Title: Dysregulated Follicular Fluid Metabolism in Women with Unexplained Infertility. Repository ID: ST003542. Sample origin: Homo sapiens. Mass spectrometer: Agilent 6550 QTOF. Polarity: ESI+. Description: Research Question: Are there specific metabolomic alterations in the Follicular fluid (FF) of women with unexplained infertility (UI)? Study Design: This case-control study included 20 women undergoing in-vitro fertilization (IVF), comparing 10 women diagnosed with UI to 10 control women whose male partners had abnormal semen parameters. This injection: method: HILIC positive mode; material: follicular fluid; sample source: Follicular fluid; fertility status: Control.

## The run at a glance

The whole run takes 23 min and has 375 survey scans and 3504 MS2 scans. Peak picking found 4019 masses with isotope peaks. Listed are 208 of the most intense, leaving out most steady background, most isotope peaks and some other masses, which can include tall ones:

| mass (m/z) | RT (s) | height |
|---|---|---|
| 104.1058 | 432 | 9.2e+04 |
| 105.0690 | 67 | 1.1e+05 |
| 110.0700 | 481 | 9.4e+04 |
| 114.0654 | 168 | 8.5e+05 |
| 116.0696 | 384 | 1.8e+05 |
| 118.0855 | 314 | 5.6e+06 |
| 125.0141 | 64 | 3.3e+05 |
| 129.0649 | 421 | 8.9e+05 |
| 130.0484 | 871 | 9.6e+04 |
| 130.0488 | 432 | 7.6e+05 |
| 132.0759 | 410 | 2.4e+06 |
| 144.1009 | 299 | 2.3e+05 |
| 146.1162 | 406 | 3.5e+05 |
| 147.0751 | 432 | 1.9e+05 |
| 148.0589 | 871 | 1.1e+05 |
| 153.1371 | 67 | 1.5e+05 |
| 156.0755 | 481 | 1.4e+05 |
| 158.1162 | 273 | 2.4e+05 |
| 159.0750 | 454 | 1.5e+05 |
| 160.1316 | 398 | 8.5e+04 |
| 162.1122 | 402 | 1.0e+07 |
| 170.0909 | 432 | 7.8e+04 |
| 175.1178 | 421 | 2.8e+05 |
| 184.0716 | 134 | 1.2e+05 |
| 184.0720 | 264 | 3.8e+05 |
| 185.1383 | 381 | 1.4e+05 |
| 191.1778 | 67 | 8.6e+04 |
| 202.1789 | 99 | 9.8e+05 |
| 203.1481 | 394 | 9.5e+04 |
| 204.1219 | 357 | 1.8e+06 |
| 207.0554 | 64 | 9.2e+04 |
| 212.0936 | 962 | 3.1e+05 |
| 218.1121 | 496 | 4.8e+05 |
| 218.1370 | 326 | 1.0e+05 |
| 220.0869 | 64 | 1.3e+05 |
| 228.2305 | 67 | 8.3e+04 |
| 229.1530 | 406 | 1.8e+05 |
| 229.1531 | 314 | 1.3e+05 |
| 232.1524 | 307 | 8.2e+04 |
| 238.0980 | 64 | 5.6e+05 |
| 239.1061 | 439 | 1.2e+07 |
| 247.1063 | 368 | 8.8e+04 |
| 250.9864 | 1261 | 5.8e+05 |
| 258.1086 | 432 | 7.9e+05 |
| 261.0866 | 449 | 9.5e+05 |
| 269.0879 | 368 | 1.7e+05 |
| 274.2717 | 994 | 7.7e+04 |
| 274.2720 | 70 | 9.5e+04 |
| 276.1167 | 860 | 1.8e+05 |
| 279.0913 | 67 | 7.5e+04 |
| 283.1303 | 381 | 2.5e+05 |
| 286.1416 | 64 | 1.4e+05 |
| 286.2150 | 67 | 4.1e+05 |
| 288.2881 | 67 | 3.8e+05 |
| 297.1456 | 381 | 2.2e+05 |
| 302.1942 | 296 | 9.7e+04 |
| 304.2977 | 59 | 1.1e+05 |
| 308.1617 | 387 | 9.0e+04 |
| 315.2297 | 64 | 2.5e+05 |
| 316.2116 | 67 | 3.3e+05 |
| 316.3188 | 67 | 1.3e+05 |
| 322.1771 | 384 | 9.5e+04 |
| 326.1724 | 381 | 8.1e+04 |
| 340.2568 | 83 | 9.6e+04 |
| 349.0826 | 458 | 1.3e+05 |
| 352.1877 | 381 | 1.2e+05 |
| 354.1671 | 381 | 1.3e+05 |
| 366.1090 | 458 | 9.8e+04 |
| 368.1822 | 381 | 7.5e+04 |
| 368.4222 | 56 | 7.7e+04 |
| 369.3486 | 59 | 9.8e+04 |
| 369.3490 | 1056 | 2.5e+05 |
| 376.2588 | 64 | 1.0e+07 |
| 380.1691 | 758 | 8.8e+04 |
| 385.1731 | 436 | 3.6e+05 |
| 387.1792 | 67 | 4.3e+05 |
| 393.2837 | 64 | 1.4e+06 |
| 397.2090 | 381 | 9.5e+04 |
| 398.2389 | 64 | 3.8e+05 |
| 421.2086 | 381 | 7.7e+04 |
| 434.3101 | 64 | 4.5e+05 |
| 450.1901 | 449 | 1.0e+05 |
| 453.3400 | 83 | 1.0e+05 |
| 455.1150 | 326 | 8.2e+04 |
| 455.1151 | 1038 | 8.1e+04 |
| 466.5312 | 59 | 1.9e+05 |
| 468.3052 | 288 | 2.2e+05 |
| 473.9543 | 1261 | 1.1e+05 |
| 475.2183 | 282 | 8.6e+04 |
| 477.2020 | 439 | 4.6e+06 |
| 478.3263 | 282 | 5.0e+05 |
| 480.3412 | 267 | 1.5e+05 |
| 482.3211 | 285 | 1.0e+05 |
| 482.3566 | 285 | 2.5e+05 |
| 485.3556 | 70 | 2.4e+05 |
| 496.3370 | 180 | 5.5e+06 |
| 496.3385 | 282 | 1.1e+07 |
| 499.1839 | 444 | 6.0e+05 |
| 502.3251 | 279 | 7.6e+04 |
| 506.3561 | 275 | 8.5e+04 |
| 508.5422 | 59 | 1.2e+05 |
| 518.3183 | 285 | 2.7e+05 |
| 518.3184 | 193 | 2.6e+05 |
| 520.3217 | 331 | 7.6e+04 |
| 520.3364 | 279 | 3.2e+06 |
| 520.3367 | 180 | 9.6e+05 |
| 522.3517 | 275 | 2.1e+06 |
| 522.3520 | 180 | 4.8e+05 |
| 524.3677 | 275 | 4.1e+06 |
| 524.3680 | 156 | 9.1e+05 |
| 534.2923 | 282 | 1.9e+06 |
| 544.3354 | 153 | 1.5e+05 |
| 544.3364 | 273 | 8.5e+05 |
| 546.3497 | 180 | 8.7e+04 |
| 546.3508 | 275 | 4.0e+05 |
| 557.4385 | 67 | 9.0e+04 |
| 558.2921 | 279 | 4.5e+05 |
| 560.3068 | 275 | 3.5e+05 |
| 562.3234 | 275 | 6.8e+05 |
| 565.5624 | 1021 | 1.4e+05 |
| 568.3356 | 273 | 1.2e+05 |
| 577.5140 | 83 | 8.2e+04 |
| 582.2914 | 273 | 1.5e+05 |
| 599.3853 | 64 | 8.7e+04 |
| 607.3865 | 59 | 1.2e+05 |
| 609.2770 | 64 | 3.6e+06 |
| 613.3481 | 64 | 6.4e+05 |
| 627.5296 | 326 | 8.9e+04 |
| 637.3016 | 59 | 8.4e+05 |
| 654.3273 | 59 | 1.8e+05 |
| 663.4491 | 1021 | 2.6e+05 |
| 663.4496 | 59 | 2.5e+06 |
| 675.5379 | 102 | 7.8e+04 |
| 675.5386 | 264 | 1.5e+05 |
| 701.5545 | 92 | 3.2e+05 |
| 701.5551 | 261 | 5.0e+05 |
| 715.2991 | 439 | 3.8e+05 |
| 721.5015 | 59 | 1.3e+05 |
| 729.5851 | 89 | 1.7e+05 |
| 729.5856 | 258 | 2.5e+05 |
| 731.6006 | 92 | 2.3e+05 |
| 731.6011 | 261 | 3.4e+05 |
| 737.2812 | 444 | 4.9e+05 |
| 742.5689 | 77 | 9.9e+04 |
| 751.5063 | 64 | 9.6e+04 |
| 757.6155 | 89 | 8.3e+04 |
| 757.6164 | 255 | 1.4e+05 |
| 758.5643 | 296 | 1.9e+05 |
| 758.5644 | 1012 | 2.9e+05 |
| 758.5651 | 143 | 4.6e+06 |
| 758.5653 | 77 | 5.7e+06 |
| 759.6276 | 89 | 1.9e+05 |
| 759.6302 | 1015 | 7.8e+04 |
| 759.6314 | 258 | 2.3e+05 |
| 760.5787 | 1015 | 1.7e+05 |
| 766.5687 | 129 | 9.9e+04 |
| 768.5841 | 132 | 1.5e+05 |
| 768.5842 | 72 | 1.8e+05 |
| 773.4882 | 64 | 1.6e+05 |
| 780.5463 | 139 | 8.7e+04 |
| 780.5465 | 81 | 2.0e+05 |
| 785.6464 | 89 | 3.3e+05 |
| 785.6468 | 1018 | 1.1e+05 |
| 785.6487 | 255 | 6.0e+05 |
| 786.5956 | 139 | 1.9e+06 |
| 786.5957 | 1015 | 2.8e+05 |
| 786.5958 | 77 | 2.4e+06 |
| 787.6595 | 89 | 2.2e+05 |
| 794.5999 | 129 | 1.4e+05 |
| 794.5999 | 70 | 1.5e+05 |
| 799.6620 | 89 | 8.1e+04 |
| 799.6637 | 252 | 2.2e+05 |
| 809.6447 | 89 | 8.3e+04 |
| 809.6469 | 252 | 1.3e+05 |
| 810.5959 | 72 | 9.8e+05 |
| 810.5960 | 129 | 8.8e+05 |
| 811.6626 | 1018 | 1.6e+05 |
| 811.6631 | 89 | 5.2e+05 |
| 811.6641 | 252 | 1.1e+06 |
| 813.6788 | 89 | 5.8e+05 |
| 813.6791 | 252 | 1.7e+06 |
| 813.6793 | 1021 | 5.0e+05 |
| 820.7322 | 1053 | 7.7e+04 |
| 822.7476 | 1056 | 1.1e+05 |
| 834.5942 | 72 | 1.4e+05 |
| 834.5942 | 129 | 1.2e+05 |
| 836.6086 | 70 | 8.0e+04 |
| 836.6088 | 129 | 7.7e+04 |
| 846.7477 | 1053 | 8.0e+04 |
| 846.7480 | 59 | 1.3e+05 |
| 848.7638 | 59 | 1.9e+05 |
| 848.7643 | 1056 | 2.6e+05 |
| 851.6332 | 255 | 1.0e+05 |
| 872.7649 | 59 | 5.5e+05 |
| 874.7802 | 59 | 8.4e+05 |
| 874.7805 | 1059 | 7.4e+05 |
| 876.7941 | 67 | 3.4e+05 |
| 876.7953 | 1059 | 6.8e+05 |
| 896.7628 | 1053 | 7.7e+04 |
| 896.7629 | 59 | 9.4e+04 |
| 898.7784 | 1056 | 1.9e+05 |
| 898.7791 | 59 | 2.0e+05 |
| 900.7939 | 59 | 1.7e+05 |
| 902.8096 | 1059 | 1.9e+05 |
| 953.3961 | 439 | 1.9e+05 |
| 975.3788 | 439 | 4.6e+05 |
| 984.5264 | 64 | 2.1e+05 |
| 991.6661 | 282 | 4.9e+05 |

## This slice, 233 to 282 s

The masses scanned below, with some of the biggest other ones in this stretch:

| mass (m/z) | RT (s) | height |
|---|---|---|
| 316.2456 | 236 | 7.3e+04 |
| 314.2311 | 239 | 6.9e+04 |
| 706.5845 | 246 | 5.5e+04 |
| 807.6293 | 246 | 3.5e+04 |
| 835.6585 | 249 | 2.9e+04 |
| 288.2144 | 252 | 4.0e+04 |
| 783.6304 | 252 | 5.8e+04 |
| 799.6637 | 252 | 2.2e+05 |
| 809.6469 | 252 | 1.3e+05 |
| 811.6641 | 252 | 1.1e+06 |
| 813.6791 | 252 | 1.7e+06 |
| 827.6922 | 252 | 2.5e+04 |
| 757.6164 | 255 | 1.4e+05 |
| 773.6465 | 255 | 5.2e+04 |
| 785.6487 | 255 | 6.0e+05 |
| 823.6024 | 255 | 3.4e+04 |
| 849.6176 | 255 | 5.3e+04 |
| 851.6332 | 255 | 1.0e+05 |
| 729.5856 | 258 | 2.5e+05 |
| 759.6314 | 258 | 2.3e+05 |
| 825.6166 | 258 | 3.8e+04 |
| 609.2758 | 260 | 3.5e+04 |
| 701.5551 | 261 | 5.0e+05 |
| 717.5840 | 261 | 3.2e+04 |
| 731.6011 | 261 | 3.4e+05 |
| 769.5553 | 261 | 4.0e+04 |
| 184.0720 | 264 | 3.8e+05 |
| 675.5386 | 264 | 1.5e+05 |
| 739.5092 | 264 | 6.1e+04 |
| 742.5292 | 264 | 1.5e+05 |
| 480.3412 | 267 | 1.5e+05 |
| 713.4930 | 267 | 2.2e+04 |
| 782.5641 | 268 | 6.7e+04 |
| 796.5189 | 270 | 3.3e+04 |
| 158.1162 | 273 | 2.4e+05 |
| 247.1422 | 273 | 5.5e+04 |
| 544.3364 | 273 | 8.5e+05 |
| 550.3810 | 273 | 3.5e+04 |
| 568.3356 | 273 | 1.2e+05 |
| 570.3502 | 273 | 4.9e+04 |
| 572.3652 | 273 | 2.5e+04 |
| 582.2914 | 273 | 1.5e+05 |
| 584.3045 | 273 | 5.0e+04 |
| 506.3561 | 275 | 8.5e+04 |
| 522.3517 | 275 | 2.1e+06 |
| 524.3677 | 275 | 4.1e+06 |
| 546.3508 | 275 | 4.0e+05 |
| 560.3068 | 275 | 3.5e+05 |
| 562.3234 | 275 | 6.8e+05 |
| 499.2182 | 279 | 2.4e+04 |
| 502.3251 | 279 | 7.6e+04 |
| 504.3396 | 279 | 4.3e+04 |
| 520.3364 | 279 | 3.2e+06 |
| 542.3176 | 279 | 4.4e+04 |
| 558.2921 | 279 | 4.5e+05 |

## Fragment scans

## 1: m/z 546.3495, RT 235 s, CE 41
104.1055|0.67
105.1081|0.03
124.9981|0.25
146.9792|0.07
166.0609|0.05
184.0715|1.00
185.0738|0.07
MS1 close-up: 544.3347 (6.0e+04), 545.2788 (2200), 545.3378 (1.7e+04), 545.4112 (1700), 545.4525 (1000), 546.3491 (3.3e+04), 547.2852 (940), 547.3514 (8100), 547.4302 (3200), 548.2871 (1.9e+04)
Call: Composition C26H54NNaO7P+; not identified further. Confidence 0.97. Class: Glycerophospholipids. Another ion of the same compound would help confirm this.
Assigned peaks:
  104.1055 C5H14NO+

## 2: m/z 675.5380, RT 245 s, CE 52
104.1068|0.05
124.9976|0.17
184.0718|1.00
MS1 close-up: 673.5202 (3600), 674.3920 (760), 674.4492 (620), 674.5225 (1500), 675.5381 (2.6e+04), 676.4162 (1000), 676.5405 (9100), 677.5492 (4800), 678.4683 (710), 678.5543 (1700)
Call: Fragments are those of a sphingomyelin. Mass fits SM 32:1;O2, C37H75N2O6P, as [M+H]+. Sum composition; the individual chains are not resolved.
Assigned peaks:
  104.1068 C5H14NO+
  124.9976 C4HN2O3+
  184.0718 C5H15NO4P+

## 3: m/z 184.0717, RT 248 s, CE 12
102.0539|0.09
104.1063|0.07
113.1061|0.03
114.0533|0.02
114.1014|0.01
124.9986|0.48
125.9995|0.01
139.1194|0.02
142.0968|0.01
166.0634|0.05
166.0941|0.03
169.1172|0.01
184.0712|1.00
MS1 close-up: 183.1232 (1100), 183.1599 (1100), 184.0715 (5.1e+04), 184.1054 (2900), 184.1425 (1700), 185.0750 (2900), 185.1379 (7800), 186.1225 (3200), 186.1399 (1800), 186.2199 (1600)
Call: Composition C5H15NO4P+; not identified further. Possibly formed in the source. Confidence 1.00.
Assigned peaks:
  104.1063 C5H14NO+ loss of HPO3
  124.9986 C2H6O4P+ loss of C3H9N
  184.0712 precursor

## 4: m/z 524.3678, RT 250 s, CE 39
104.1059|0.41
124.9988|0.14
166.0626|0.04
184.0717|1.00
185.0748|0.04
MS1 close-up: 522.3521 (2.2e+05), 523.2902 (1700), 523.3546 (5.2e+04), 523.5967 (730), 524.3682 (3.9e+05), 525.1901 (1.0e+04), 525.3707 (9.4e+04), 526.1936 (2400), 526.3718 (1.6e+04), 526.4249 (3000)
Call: This mass peaks at the same time as that of scan 1, and the two masses fit one molecule, C26H54NO7P, as [M+Na]+ there and [M+H]+ here. lysophosphatidylcholine; LPC 18:0; C26H54NO7P; [M+H]+.
Assigned peaks:
  104.1059 C5H14NO+
  124.9988 C2H6O4P+
  184.0717 C5H15NO4P+

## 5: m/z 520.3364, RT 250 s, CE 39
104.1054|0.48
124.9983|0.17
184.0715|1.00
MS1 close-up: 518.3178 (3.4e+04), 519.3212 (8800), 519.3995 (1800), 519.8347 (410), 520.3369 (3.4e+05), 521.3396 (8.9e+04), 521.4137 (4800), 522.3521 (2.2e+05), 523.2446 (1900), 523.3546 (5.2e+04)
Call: [M+H]+ of LPC 18:2, C26H50NO7P (rule-based lipid annotation).
Assigned peaks:
  104.1054 C5H14NO+
  124.9983 C2H6O4P+
  184.0715 C5H15NO4P+

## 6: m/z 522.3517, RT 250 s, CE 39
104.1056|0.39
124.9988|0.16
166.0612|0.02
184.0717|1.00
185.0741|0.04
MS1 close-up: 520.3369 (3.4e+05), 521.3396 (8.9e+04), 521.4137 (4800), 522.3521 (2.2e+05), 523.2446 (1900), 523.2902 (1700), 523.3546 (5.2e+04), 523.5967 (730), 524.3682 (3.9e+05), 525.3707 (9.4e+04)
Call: lysophosphatidylcholine; LPC 18:1; C26H52NO7P; [M+H]+.
Assigned peaks:
  104.1056 C5H14NO+
  124.9988 C2H6O4P+
  184.0717 C5H15NO4P+

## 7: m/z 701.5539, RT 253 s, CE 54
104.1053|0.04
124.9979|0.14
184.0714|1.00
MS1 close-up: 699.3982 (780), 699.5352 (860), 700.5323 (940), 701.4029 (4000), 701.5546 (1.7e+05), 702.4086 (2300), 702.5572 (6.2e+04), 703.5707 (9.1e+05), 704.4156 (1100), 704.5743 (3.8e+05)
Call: Lipid SM 34:2;O2 (C39H77N2O6P, [M+H]+); chains and positions are not fixed. Confidence 0.99.
Assigned peaks:
  104.1053 C5H14NO+
  184.0714 C5H15NO4P+

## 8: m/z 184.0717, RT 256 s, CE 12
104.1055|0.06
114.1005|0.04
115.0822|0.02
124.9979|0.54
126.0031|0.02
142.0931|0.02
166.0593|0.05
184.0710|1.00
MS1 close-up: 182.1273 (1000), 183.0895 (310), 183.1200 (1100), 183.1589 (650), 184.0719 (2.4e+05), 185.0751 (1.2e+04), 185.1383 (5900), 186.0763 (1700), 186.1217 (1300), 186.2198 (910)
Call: Comes out with scan 7, whose fragments include this mass, so it may be a piece formed before the scan. From this scan alone: Composition C5H15NO4P+; not identified further. Possibly formed in the source. Confidence 0.98.
Assigned peaks:
  104.1055 C5H14NO+ loss of HPO3
  124.9979 C2H6O4P+ loss of C3H9N
  184.0710 precursor

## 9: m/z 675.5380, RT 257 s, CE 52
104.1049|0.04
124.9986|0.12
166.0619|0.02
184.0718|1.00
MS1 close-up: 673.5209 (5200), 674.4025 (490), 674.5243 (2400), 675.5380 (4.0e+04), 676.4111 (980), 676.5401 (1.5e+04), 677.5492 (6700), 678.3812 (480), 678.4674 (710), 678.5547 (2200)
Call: sphingomyelin; SM 32:1;O2; C37H75N2O6P; [M+H]+. Only the total of carbons and double bonds is known.
Assigned peaks:
  124.9986 C2H6O4P+
  184.0718 C5H15NO4P+

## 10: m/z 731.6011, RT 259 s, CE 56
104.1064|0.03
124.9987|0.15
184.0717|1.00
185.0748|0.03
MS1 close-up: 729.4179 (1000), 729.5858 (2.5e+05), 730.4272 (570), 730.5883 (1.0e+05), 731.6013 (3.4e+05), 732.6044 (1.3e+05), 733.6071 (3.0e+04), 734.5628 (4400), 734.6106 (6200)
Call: sphingomyelin; SM 36:1;O2; C41H83N2O6P; [M+H]+. Only the total of carbons and double bonds is known.
Assigned peaks:
  124.9987 C2H6O4P+
  184.0717 C5H15NO4P+

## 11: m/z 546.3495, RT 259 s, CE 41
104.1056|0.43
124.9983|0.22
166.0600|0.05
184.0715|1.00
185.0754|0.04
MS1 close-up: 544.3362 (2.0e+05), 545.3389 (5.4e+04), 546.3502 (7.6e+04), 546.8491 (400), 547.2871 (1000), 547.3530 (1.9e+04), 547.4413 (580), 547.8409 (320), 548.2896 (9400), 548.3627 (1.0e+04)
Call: Comes out with scan 4, and the two masses fit one molecule, C26H54NO7P, as [M+H]+ there and [M+Na]+ here. That would make the ion C26H54NNaO7P+.
Assigned peaks:
  104.1056 C5H14NO+

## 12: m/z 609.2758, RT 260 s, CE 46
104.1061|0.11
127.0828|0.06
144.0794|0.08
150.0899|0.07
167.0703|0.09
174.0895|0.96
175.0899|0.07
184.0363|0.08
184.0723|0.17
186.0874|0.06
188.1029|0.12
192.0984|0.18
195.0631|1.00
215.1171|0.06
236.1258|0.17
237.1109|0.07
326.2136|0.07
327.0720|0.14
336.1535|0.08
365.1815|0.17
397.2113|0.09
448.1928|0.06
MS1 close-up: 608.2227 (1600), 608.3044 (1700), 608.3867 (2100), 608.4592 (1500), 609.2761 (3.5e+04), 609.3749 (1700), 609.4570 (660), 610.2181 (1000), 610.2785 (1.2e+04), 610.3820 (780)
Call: Tentative: Reserpine (C33H40N2O9, [M+H]+), COC(=O)C1C2CC3c4[nH]c5cc(OC)ccc5c4CCN3CC2CC(OC(=O)c2cc(OC)c(OC)c(OC)c2)C1OC, or a close isomer. Compound class: Yohimbine alkaloids.
Assigned peaks:
  174.0895 C11H12NO+
  195.0631 C10H11O4+
  236.1258 C13H18NO3+
  365.1815 C22H25N2O3+
  397.2113 C28H29O2+
  448.1928 C23H30NO8+ loss of C10H11NO

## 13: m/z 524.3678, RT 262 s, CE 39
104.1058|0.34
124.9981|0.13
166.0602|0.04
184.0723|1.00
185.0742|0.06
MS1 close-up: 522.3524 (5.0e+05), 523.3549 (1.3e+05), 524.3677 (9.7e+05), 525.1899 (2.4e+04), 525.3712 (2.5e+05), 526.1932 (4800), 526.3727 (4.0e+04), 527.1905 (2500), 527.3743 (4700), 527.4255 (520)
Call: This mass peaks at the same time as that of scan 1, and together they fit one molecule, C26H54NO7P, as [M+Na]+ there and [M+H]+ here. [M+H]+ of LPC 18:0, C26H54NO7P (rule-based lipid annotation).
Assigned peaks:
  104.1058 C5H14NO+
  124.9981 C2H6O4P+
  184.0723 C5H15NO4P+

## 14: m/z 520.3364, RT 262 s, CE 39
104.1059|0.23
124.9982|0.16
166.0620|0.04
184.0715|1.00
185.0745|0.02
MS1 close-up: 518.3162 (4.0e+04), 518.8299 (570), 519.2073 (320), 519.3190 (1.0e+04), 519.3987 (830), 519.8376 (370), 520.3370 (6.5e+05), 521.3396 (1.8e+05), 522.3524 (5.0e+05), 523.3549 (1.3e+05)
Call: Lipid: LPC 18:2 (C26H50NO7P, [M+H]+).
Assigned peaks:
  104.1059 C5H14NO+
  124.9982 C2H6O4P+
  166.0620 C5H13NO3P+
  184.0715 C5H15NO4P+

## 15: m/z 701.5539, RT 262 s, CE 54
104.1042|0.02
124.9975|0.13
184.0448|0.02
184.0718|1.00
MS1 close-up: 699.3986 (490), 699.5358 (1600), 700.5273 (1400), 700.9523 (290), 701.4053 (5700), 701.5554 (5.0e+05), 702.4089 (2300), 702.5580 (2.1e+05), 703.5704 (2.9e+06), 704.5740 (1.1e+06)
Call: [M+H]+ of SM 34:2;O2, C39H77N2O6P (rule-based lipid annotation). Only the total of carbons and double bonds is known.
Assigned peaks:
  124.9975 C4HN2O3+
  184.0718 C5H15NO4P+

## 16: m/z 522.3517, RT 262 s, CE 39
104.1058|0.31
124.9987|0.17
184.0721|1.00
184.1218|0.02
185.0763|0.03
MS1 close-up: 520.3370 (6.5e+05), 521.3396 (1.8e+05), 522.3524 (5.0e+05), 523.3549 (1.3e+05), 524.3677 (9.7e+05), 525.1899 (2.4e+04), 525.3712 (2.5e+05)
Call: [M+H]+ of LPC 18:1, C26H52NO7P (rule-based lipid annotation). The chain is known only by its carbons and double bonds.
Assigned peaks:
  104.1058 C5H14NO+
  124.9987 C2H6O4P+
  184.0721 C5H15NO4P+

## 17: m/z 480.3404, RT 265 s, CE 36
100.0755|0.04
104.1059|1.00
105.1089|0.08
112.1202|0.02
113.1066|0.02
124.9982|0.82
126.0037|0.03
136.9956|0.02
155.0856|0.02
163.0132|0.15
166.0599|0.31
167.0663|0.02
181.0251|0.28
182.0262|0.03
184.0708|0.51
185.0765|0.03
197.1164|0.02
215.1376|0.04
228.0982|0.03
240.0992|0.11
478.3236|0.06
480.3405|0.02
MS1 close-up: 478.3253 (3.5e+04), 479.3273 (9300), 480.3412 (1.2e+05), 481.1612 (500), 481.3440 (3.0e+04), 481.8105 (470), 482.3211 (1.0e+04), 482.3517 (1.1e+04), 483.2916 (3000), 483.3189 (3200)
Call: Level 3: C24H50NO6P | [M+H]+ | LPC O-16:1 or isomer.
Assigned peaks:
  104.1059 C5H14NO+
  124.9982 C2H6O4P+
  181.0251 C5H10O5P+
  184.0708 C5H15NO4P+
  480.3405 precursor

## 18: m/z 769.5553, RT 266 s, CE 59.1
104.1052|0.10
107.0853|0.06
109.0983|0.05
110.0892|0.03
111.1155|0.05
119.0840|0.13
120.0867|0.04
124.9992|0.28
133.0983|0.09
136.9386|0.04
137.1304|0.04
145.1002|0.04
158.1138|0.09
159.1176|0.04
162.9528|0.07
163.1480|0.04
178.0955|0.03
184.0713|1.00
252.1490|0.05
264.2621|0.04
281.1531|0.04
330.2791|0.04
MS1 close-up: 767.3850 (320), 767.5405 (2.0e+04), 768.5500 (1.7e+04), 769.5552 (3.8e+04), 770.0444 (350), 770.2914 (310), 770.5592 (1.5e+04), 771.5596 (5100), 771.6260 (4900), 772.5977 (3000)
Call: Comes out with scan 10, and together they fit one molecule, C41H83N2O6P, as [M+H]+ there and [M+K]+ here. Lipid SM 36:1;O2 (C41H83N2O6P, [M+K]+); chains and positions are not fixed. Another ion of the same compound would help confirm this. Confidence 0.93.
Assigned peaks:
  104.1052 C5H14NO+
  107.0853 C8H11+
  111.1155 C8H15+
  119.0840 C9H11+
  137.1304 C10H17+

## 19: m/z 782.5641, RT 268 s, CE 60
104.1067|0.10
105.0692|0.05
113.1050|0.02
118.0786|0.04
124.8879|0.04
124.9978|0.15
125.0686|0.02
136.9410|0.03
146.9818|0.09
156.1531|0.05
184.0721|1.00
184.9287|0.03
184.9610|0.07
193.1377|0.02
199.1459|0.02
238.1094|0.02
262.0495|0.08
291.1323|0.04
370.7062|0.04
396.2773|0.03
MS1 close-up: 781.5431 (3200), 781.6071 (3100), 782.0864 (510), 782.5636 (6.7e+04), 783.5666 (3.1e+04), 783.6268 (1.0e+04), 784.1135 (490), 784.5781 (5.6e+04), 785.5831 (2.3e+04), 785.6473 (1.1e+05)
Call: Lipid PC 36:4 (C44H80NO8P, [M+H]+); chains and positions are not fixed. Confidence 0.92.
Assigned peaks:
  104.1067 C5H14NO+
  105.0692 C8H9+
  124.9978 C2H6O4P+
  184.0721 C5H15NO4P+
  291.1323 C13H24O5P+

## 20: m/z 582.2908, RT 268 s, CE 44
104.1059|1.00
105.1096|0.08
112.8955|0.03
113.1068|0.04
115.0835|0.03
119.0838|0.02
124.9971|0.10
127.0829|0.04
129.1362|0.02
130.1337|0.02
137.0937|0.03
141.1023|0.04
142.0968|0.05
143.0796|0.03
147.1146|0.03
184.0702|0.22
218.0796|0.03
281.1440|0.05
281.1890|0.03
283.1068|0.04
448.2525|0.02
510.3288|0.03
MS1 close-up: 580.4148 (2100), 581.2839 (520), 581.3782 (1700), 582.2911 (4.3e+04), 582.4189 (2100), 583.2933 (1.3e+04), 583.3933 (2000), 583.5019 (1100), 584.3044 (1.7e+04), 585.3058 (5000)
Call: Composition C28H50KNO7P+; not identified further. Another ion of the same compound would help confirm this. Confidence 0.97.
Assigned peaks:
  104.1059 C5H14NO+

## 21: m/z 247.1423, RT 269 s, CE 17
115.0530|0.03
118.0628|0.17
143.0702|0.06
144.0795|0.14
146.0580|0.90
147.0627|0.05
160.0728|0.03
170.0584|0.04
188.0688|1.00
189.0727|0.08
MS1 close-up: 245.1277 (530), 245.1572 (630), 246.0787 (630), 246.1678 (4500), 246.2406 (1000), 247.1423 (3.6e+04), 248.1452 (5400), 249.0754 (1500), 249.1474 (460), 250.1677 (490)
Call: Composition C14H19N2O2+; not identified further. Confidence 1.00. Class: Carboxylic acids and derivatives.
Assigned peaks:
  144.0795 C10H10N+ loss of C4H9NO2
  146.0580 C9H8NO+ loss of C5H11NO
  188.0688 C11H10NO2+ loss of C3H9N

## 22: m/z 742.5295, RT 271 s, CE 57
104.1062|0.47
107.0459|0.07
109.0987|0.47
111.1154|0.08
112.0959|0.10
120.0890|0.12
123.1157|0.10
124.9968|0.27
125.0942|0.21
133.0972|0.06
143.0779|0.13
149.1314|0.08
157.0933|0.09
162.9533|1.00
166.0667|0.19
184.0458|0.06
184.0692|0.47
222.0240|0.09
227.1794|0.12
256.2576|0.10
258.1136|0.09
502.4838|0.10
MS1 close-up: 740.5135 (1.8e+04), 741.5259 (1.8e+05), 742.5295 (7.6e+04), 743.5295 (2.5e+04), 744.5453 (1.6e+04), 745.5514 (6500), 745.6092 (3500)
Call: Ion formula probably C39H78NNaO8P+. Confidence 0.52.
Assigned peaks:
  104.1062 C5H14NO+
  107.0459 C5H8NaO+
  111.1154 C8H15+
  123.1157 C9H15+
  125.0942 C8H13O+
  149.1314 C11H17+

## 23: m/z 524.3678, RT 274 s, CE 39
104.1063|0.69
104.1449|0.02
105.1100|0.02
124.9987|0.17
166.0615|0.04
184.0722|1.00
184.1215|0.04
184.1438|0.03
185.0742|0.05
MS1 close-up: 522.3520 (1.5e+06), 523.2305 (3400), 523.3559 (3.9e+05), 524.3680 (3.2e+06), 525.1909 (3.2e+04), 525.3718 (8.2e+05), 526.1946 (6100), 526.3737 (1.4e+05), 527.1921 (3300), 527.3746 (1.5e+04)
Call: This mass peaks at the same time as that of scan 1, and together they fit one molecule, C26H54NO7P, as [M+Na]+ there and [M+H]+ here. lysophosphatidylcholine; LPC 18:0; C26H54NO7P; [M+H]+. Branching and the place of the chain on the backbone are not determined.
Assigned peaks:
  104.1063 C5H14NO+
  124.9987 C2H6O4P+
  166.0615 C5H13NO3P+
  184.0722 C5H15NO4P+

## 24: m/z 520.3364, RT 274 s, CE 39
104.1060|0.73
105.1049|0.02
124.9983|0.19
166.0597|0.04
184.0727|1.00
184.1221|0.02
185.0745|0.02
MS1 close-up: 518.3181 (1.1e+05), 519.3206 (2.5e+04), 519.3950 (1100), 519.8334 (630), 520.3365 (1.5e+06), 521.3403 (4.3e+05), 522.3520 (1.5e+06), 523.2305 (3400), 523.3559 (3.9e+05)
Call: Level 3: LPC 18:2 | C26H50NO7P | [M+H]+. Double-bond position and branching are not determined.
Assigned peaks:
  104.1060 C5H14NO+
  124.9983 C2H6O4P+

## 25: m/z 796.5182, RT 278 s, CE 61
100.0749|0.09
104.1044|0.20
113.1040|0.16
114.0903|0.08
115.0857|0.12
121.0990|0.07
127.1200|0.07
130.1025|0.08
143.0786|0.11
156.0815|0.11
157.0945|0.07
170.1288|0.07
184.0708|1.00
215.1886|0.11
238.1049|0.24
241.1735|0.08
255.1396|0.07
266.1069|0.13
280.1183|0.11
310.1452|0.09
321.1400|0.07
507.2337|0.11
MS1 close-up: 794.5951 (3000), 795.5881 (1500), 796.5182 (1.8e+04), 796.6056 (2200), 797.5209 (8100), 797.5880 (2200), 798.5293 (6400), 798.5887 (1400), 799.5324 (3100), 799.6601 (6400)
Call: Small ions: 115.0857 C5H11N2O+, 114.0903 C6H12NO+, 100.0749 C5H10NO+.

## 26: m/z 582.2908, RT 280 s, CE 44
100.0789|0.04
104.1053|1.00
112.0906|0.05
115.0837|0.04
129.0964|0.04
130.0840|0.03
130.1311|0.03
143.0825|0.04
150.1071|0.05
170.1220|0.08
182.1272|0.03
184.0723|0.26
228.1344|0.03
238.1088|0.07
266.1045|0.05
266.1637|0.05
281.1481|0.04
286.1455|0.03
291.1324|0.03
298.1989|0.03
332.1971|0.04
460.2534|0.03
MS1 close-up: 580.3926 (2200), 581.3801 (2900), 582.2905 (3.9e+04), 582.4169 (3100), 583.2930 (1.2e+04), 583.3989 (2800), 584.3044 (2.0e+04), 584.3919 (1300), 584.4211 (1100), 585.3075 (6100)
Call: Composition C28H50KNO7P+; not identified further. Another ion of the same compound would help confirm this. Confidence 0.94.
Assigned peaks:
  104.1053 C5H14NO+

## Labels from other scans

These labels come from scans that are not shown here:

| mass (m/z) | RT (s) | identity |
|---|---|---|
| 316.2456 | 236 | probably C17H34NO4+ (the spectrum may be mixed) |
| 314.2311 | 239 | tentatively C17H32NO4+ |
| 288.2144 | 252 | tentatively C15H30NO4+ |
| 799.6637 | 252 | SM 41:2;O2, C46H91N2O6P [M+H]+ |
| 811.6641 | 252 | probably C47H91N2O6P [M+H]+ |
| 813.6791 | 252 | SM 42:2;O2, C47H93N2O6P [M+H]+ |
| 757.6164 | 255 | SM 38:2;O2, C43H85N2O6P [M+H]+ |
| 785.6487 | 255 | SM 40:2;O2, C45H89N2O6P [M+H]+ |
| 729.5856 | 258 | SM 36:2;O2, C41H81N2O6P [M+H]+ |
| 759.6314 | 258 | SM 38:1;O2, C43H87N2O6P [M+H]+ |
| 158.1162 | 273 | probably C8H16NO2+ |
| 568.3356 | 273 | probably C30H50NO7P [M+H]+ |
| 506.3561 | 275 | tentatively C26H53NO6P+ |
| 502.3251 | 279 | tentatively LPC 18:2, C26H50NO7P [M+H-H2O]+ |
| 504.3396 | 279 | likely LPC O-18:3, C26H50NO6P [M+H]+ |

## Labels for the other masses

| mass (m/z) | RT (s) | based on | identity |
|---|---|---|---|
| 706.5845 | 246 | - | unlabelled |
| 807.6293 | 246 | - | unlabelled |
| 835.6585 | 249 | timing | probably [M+Na]+ of the molecule that gives 813.6791 (SM 42:2;O2) |
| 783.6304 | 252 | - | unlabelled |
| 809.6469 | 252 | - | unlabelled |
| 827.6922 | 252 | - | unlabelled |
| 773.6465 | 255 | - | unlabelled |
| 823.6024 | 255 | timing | probably [M+K]+ of the molecule that gives 785.6487 (SM 40:2;O2) |
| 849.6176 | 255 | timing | probably [M+K]+ of the molecule that gives 811.6641 (C47H91N2O6P) |
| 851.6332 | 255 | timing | probably [M+K]+ of the molecule that gives 813.6791 (SM 42:2;O2) |
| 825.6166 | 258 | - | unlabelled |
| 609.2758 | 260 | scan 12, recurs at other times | tentatively Reserpine or an isomer, C33H40N2O9 [M+H]+, often an added standard (perhaps background, or a peak's tail) |
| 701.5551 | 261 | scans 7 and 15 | SM 34:2;O2, C39H77N2O6P [M+H]+ |
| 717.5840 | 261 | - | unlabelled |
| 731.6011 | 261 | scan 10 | SM 36:1;O2, C41H83N2O6P [M+H]+ |
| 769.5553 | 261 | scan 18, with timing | probably [M+K]+ of the molecule that gives 731.6011 (SM 36:1;O2) |
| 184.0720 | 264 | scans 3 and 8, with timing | C5H15NO4P+, probably an in-source fragment of the molecule that gives 701.5551 (SM 34:2;O2) |
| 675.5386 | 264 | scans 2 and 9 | SM 32:1;O2, C37H75N2O6P [M+H]+ |
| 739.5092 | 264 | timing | probably [M+K]+ of the molecule that gives 701.5551 (SM 34:2;O2) |
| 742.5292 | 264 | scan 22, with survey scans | probably an isotope peak of 741.5260, and not the ion that its scan alone suggests |
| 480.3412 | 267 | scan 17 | tentatively LPC O-16:1 or an isomer, C24H50NO6P [M+H]+ |
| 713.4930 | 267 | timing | probably [M+K]+ of the molecule that gives 675.5386 (SM 32:1;O2) |
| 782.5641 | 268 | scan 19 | PC 36:4, C44H80NO8P [M+H]+ |
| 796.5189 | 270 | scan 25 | unlabelled |
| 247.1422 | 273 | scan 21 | C14H19N2O2+ |
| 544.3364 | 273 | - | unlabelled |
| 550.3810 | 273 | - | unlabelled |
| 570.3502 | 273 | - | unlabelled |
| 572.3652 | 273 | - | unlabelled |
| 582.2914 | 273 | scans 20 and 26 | probably C28H50KNO7P+ |
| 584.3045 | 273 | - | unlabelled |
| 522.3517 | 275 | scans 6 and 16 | LPC 18:1, C26H52NO7P [M+H]+ |
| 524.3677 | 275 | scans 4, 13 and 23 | LPC 18:0, C26H54NO7P [M+H]+ |
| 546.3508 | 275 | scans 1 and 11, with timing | probably [M+Na]+ of the molecule that gives 524.3677 (LPC 18:0) |
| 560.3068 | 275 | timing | probably [M+K]+ of the molecule that gives 522.3517 (LPC 18:1) |
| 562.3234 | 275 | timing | probably [M+K]+ of the molecule that gives 524.3677 (LPC 18:0) |
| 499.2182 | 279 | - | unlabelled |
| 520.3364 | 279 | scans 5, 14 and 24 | LPC 18:2, C26H50NO7P [M+H]+ |
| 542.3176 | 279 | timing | probably [M+Na]+ of the molecule that gives 520.3364 (LPC 18:2) |
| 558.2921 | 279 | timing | probably [M+K]+ of the molecule that gives 520.3364 (LPC 18:2) |

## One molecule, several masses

- At 252 s, 3 masses probably come from one molecule, SM 42:2;O2 (C47H93N2O6P): 813.6791 [M+H]+, 835.6585 [M+Na]+ and 851.6332 [M+K]+.
- At 252 s, 2 masses probably come from one molecule, C47H91N2O6P: 811.6641 [M+H]+ and 849.6176 [M+K]+.
- At 255 s, 2 masses probably come from one molecule, SM 40:2;O2 (C45H89N2O6P): 785.6487 [M+H]+ and 823.6024 [M+K]+.
- At 261 s, 3 masses probably come from one molecule, SM 34:2;O2 (C39H77N2O6P): 701.5551 [M+H]+, 739.5092 [M+K]+ and 184.0720 fragment.
- At 261 s, 2 masses probably come from one molecule, SM 36:1;O2 (C41H83N2O6P): 731.6011 [M+H]+ and 769.5553 [M+K]+.
- At 264 s, 2 masses probably come from one molecule, SM 32:1;O2 (C37H75N2O6P): 675.5386 [M+H]+ and 713.4930 [M+K]+.
- At 275 s, 3 masses probably come from one molecule, LPC 18:0 (C26H54NO7P): 524.3677 [M+H]+, 546.3508 [M+Na]+ and 562.3234 [M+K]+.
- At 275 s, 2 masses probably come from one molecule, LPC 18:1 (C26H52NO7P): 522.3517 [M+H]+ and 560.3068 [M+K]+.
- At 279 s, 3 masses probably come from one molecule, LPC 18:2 (C26H50NO7P): 520.3364 [M+H]+, 542.3176 [M+Na]+ and 558.2921 [M+K]+.